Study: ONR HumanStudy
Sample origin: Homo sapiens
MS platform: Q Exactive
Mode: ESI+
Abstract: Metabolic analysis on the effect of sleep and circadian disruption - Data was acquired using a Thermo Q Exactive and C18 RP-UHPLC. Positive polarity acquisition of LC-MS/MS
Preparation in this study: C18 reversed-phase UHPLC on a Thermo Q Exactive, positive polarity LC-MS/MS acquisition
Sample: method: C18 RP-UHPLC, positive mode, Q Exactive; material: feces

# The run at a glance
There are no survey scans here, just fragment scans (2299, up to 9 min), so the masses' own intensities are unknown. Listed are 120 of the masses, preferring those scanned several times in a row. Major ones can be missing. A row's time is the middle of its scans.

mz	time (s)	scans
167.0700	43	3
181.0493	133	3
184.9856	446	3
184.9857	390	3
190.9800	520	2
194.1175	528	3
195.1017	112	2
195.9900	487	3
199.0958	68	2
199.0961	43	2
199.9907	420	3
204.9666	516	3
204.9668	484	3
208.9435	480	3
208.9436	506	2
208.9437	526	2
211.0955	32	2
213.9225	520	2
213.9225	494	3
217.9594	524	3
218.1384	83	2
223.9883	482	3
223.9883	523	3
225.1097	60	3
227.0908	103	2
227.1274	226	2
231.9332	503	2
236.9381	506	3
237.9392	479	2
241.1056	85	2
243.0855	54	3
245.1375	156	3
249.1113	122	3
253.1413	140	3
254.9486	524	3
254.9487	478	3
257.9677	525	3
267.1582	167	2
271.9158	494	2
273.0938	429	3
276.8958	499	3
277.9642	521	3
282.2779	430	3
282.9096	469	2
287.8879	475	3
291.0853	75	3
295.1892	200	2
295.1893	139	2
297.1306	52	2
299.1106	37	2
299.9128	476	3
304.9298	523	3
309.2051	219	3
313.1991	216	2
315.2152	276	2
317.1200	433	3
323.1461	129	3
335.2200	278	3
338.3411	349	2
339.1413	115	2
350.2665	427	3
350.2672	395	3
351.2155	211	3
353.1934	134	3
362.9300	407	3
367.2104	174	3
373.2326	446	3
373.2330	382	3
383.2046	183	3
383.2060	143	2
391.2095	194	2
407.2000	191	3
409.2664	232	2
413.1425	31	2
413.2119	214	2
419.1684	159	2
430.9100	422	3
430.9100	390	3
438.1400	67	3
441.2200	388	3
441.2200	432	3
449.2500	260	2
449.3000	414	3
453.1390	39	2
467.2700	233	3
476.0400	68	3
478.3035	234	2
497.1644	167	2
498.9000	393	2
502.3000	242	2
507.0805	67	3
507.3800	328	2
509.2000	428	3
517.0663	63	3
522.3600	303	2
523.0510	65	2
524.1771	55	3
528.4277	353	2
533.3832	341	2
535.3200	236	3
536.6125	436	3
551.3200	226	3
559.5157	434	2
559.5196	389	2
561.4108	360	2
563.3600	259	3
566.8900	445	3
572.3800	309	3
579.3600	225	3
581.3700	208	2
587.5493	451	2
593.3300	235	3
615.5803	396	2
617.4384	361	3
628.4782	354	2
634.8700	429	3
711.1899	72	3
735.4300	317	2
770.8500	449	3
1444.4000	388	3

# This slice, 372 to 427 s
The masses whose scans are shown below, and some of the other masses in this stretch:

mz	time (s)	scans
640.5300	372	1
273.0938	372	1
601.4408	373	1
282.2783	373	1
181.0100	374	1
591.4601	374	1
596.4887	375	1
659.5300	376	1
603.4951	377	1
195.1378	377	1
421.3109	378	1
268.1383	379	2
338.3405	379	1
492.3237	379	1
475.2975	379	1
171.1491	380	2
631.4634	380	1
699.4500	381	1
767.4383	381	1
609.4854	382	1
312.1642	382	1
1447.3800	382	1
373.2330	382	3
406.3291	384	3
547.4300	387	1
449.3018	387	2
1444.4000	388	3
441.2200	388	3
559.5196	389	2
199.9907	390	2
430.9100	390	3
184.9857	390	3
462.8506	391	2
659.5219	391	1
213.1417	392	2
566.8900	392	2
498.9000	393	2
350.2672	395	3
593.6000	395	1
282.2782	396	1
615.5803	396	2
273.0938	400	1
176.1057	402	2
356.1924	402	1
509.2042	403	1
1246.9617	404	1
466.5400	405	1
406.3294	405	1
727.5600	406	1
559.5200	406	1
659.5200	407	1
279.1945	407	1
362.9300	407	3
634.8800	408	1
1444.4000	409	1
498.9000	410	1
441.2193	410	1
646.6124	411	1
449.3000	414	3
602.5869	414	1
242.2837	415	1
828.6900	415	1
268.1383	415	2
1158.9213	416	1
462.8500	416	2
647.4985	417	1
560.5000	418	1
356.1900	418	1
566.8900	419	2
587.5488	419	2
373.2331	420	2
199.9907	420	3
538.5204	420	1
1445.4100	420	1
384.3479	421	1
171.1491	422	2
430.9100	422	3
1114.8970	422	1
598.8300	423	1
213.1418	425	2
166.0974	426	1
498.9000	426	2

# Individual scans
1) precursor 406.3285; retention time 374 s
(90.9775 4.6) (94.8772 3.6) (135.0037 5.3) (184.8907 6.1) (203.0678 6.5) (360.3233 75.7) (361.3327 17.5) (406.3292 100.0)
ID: Best ion formula, uncertain: C23H45NNaO3+. Another ion of the same compound would help confirm this. Estimated probability 0.75.
Peak assignments:
- 406.3292 precursor
- 360.3233 C22H43NNaO+

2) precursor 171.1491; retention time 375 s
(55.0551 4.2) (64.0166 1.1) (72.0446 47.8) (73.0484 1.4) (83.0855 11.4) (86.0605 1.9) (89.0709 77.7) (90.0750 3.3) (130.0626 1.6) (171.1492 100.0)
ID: Ion C9H19N2O+, likely [M+H]+ of C9H18N2O; structure open. Estimated probability 0.90.
Peak assignments:
- 171.1492 precursor
- 89.0709 C3H9N2O+
- 83.0855 C6H11+
- 72.0446 C3H6NO+
- 55.0551 C4H7+
Chance of each structure for C9H18N2O [M+H]+:
- 3-Cyclohexyl-1,1-dimethylurea, CN(C)C(=O)NC1CCCCC1, p=0.28
- something else, p=0.72

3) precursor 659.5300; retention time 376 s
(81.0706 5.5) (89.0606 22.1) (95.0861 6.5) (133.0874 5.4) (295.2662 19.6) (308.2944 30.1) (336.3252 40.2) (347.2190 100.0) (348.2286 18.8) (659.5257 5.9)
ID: Low-mass fragments fit 95.0861 C7H11+, 89.0606 C4H9O2+, 81.0706 C6H9+. Often a marker: 89.0606 (polyethylene glycol unit); isomers are possible. No formula scored well. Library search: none.

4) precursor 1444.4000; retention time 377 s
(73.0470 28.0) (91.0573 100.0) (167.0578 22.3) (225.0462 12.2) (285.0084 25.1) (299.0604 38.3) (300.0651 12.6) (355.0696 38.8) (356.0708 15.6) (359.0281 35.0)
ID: Likely siloxane background ion. Estimated probability 0.95.

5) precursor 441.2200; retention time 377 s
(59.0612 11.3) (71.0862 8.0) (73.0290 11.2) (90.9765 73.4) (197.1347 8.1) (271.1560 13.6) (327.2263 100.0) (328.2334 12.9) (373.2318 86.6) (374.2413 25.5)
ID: Low-mass fragments fit 73.0290 C3H5O2+, 71.0862 C5H11+, 59.0612 C2H7N2+. No formula scored well. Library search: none.

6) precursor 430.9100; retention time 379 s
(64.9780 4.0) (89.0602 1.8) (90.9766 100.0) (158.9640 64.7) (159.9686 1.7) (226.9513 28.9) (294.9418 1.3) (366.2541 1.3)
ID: Likely salt cluster ion. Estimated probability 0.80.

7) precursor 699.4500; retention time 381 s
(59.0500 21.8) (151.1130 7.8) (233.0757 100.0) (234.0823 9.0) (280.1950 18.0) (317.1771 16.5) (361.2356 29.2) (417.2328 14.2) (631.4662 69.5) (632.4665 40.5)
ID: Low-mass fragments fit 59.0500 C3H7O+. No formula scored well. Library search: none.

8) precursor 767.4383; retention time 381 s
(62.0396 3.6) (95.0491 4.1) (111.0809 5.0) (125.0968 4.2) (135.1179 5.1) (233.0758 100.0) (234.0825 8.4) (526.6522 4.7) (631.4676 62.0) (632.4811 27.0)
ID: Low-mass fragments fit 135.1179 C10H15+, 111.0809 C7H11O+. No formula scored well. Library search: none.

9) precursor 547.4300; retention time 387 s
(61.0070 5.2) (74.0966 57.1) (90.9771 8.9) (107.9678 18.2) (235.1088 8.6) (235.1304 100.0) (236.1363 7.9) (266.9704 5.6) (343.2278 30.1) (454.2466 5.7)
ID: Low-mass fragments fit 74.0966 C4H12N+. Candidate ion formulas, none certain: C29H59N2O7+ 0.10. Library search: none.

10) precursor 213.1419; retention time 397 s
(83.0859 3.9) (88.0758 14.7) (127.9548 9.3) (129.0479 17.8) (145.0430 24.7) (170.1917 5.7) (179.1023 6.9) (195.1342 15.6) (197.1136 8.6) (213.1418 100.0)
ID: Low-mass fragments fit 83.0859 C6H11+. No formula scored well. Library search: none.

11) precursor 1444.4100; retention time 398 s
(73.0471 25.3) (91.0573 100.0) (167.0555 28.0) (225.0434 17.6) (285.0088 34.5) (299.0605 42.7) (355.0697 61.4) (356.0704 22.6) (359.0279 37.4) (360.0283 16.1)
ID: Likely siloxane background ion. Estimated probability 0.95.

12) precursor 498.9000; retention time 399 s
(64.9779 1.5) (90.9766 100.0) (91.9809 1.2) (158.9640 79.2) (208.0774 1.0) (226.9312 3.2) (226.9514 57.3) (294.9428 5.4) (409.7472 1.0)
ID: Likely salt cluster ion. Estimated probability 0.96.

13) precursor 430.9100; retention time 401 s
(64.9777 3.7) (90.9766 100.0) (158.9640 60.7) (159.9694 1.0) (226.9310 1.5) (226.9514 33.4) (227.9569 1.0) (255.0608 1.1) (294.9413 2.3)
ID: Likely salt cluster ion. Estimated probability 0.80.

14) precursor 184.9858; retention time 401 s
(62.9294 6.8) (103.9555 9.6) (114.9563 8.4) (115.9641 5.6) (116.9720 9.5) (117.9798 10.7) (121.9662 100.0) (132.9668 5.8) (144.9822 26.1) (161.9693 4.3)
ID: Likely inorganic or metal-containing ion. Estimated probability 0.80.

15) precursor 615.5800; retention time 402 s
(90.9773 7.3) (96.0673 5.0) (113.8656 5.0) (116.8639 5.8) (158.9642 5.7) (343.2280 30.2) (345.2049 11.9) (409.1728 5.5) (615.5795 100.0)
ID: The ion is C38H76N2NaO2+. Another ion of the same compound would help confirm this.

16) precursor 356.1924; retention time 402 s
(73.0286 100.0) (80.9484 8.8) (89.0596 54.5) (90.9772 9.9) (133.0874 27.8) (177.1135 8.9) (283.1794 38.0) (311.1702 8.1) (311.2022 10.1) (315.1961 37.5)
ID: Low-mass fragments fit 89.0596 C4H9O2+, 73.0286 C3H5O2+. Often a marker: 89.0596 (polyethylene glycol unit); isomers are possible. No formula scored well. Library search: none.

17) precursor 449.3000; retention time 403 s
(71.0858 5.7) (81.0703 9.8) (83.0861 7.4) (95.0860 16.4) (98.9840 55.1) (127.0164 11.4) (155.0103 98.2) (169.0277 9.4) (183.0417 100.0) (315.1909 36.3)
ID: Low-mass fragments fit 95.0860 C7H11+, 83.0861 C6H11+, 81.0703 C6H9+, 71.0858 C5H11+. Candidate ion formulas, none certain: C23H46O6P+ 0.15. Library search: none.

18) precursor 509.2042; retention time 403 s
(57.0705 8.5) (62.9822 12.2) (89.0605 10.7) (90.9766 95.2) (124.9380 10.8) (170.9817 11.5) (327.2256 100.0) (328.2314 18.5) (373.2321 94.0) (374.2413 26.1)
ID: Low-mass fragments fit 89.0605 C4H9O2+, 57.0705 C4H9+. No formula scored well. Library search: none.

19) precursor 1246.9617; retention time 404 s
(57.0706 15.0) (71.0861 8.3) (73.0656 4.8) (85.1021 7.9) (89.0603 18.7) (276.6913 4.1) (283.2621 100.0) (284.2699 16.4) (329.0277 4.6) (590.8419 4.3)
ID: Low-mass fragments fit 89.0603 C4H9O2+, 85.1021 C6H13+, 71.0861 C5H11+, 57.0706 C4H9+. Often a marker: 89.0603 (polyethylene glycol unit); isomers are possible. No formula scored well. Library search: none.

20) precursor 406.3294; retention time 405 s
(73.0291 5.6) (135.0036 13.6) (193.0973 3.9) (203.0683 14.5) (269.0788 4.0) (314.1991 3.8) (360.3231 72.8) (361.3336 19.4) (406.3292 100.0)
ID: Best ion formula, uncertain: C25H44NO3+. A better scan would help confirm this.

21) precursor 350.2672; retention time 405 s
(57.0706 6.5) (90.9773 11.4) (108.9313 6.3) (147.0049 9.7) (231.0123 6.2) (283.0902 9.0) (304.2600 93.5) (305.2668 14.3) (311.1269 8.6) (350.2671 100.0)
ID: Losses from the precursor: CH2O2 to 304.2600. Low-mass fragments fit 57.0706 C4H9+. No formula scored well. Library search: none.

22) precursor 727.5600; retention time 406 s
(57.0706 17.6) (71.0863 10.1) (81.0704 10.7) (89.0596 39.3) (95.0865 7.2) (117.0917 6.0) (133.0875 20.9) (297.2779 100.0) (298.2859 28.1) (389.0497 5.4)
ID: Low-mass fragments fit 117.0917 C6H13O2+, 95.0865 C7H11+, 89.0596 C4H9O2+, 81.0704 C6H9+, 71.0863 C5H11+, 57.0706 C4H9+. Often a marker: 89.0596 (polyethylene glycol unit); isomers are possible. No formula scored well. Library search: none.

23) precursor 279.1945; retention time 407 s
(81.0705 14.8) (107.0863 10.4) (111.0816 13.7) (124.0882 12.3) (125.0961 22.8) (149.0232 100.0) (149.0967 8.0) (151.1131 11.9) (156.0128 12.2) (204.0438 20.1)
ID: Best ion formula, uncertain: C17H27O3+.

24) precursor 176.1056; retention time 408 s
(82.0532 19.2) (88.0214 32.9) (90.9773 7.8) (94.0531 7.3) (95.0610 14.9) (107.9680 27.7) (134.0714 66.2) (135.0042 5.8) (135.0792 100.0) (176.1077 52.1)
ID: Best ion formula, uncertain: C11H14NO+. Estimated probability 0.86.
Peak assignments:
- 176.1077 precursor
- 134.0714 C9H10O+•

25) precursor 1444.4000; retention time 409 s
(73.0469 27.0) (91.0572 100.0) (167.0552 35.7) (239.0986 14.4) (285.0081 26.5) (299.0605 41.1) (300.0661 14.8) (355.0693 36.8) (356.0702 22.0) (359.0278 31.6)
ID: Likely siloxane background ion. Estimated probability 0.95.

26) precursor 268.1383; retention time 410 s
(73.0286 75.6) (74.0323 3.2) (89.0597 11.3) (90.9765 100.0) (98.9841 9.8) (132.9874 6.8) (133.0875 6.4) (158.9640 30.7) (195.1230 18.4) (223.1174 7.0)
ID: Low-mass fragments fit 89.0597 C4H9O2+, 73.0286 C3H5O2+. No formula scored well. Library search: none.

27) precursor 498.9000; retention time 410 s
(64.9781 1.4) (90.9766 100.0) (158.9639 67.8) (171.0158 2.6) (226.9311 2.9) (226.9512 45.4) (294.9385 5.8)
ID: Likely salt cluster ion. Estimated probability 0.96.

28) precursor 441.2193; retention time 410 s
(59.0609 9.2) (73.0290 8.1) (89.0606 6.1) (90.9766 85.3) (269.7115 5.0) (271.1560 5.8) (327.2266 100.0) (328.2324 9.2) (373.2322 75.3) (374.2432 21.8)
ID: Low-mass fragments fit 89.0606 C4H9O2+, 73.0290 C3H5O2+, 59.0609 C2H7N2+. No formula scored well. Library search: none.

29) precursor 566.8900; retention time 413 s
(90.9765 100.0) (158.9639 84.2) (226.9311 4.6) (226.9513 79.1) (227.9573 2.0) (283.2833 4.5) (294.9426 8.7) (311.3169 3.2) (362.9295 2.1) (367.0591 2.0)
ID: Likely salt cluster ion. Estimated probability 0.80.

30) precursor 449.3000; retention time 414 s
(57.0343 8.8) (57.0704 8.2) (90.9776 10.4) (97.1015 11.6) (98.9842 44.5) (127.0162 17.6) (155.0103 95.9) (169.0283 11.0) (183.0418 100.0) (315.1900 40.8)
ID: Low-mass fragments fit 97.1015 C7H13+, 57.0704 C4H9+, 57.0343 C3H5O+. No formula scored well. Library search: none.

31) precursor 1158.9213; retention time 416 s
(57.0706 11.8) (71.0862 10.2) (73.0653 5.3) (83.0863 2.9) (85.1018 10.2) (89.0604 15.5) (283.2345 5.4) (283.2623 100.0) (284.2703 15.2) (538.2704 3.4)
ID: Low-mass fragments fit 89.0604 C4H9O2+, 85.1018 C6H13+, 73.0653 C4H9O+, 71.0862 C5H11+, 57.0706 C4H9+. Often a marker: 89.0604 (polyethylene glycol unit); isomers are possible. No formula scored well. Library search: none.

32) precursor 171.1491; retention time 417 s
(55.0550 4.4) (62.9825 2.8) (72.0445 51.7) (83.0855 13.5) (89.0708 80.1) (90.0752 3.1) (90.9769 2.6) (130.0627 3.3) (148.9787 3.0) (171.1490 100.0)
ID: Ion C9H19N2O+, likely [M+H]+ of C9H18N2O; structure open. Estimated probability 0.89.
Peak assignments:
- 171.1490 precursor
- 89.0708 C3H9N2O+
- 83.0855 C6H11+
- 72.0445 C3H6NO+
- 55.0550 C4H7+
Chance of each structure for C9H18N2O [M+H]+:
- 3-Cyclohexyl-1,1-dimethylurea, CN(C)C(=O)NC1CCCCC1, p=0.28
- something else, p=0.72

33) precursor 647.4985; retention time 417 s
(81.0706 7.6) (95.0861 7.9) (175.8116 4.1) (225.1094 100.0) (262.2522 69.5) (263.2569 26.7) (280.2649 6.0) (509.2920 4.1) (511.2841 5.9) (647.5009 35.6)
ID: Best ion formula, uncertain: C38H67N2O6+. Estimated probability 0.61.
Peak assignments:
- 647.5009 precursor
- 280.2649 C18H34NO+
- 262.2522 C18H32N+
- 225.1094 C7H17N2O6+
- 95.0861 C7H11+
- 81.0706 C6H9+

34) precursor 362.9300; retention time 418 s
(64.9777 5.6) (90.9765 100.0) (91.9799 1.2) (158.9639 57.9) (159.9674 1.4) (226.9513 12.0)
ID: Likely salt cluster ion. Estimated probability 0.97.

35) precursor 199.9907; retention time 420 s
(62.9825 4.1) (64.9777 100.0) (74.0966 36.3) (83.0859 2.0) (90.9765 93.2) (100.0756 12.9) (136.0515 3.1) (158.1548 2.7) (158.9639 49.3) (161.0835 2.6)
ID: Likely inorganic or metal-containing ion. Estimated probability 0.80.

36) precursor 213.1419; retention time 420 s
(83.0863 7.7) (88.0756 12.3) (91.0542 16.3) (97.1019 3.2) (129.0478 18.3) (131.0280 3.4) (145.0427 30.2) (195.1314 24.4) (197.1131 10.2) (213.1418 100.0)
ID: Losses from the precursor: H2O to 195.1314. Low-mass fragments fit 97.1019 C7H13+, 83.0863 C6H11+. No formula scored well. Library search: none.

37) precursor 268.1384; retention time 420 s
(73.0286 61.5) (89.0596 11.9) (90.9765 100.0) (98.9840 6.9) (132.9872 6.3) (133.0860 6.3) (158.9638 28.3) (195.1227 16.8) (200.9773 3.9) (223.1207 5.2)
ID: Low-mass fragments fit 89.0596 C4H9O2+, 73.0286 C3H5O2+. No formula scored well. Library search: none.

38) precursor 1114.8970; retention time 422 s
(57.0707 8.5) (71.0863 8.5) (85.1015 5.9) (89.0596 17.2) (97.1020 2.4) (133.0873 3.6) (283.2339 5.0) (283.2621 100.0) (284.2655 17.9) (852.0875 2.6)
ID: Low-mass fragments fit 89.0596 C4H9O2+, 85.1015 C6H13+, 71.0863 C5H11+, 57.0707 C4H9+. Often a marker: 89.0596 (polyethylene glycol unit); isomers are possible. No formula scored well. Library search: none.

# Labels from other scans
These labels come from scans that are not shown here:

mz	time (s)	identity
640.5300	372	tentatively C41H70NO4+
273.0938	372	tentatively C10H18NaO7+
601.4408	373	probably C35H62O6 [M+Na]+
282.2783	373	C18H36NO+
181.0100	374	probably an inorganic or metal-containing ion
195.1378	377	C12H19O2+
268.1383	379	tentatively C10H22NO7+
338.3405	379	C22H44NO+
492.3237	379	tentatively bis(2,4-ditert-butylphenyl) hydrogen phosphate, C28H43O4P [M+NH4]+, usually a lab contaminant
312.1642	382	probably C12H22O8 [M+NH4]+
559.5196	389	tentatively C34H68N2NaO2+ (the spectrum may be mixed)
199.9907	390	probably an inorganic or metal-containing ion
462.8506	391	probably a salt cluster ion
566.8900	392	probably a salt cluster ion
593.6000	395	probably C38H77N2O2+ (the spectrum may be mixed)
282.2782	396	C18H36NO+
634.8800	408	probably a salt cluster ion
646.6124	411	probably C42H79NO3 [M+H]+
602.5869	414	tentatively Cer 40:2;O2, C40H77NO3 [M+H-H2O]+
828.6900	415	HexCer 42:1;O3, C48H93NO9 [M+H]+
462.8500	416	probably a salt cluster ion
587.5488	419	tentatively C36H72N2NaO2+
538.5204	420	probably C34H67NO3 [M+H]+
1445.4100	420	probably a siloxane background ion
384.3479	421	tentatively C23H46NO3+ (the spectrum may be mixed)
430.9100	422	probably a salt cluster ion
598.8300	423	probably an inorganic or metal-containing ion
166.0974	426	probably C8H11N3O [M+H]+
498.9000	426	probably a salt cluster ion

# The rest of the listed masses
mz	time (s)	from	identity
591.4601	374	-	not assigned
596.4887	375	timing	probably [M+NH4]+ of the molecule that gives 601.4408 (C35H62O6)
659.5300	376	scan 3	not assigned
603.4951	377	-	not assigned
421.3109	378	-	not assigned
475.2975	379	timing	probably [M+H]+ of the molecule that gives 492.3237 (C28H43O4P), usually a lab contaminant
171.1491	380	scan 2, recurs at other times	probably C9H18N2O [M+H]+ (perhaps background, or a peak's tail)
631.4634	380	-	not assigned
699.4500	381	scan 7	not assigned
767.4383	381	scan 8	not assigned
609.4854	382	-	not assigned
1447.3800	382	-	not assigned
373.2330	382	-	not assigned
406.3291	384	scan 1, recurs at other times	tentatively C23H45NNaO3+ (perhaps background, or a peak's tail)
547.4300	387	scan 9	not assigned
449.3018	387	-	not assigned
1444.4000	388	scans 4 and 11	probably a siloxane background ion
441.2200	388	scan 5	not assigned
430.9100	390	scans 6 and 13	probably a salt cluster ion
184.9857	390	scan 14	probably an inorganic or metal-containing ion
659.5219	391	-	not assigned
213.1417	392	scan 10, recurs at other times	not assigned (perhaps background, or a peak's tail)
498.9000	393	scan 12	probably a salt cluster ion
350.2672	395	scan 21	not assigned
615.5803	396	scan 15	probably C38H76N2NaO2+
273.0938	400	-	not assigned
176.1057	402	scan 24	tentatively C11H14NO+
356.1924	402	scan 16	not assigned
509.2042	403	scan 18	not assigned
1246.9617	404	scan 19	not assigned
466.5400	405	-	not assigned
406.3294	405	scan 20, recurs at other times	tentatively C25H44NO3+ (perhaps background, or a peak's tail)
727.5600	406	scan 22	not assigned
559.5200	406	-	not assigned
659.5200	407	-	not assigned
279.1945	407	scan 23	tentatively C17H27O3+
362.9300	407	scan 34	probably a salt cluster ion
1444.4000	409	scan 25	probably a siloxane background ion
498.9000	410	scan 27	probably a salt cluster ion
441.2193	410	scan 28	not assigned
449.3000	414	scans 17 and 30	not assigned
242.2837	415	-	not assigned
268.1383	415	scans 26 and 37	not assigned
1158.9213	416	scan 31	not assigned
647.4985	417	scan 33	tentatively C38H67N2O6+
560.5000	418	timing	probably [M+Na]+ of the molecule that gives 538.5204 (C34H67NO3)
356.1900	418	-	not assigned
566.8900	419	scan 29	probably a salt cluster ion
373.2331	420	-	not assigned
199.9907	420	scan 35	probably an inorganic or metal-containing ion
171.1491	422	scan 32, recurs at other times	probably C9H18N2O [M+H]+ (perhaps background, or a peak's tail)
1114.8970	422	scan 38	not assigned
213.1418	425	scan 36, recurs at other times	not assigned (perhaps background, or a peak's tail)

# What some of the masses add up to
- At 373 s, 2 masses probably come from one molecule, C35H62O6: 601.4408 [M+Na]+ and 596.4887 [M+NH4]+.
- At 379 s, 2 masses probably come from one molecule, tentatively bis(2,4-ditert-butylphenyl) hydrogen phosphate (C28H43O4P), usually a lab contaminant: 492.3237 [M+NH4]+ and 475.2975 [M+H]+.
- At 420 s, 2 masses probably come from one molecule, C34H67NO3: 538.5204 [M+H]+ and 560.5000 [M+Na]+.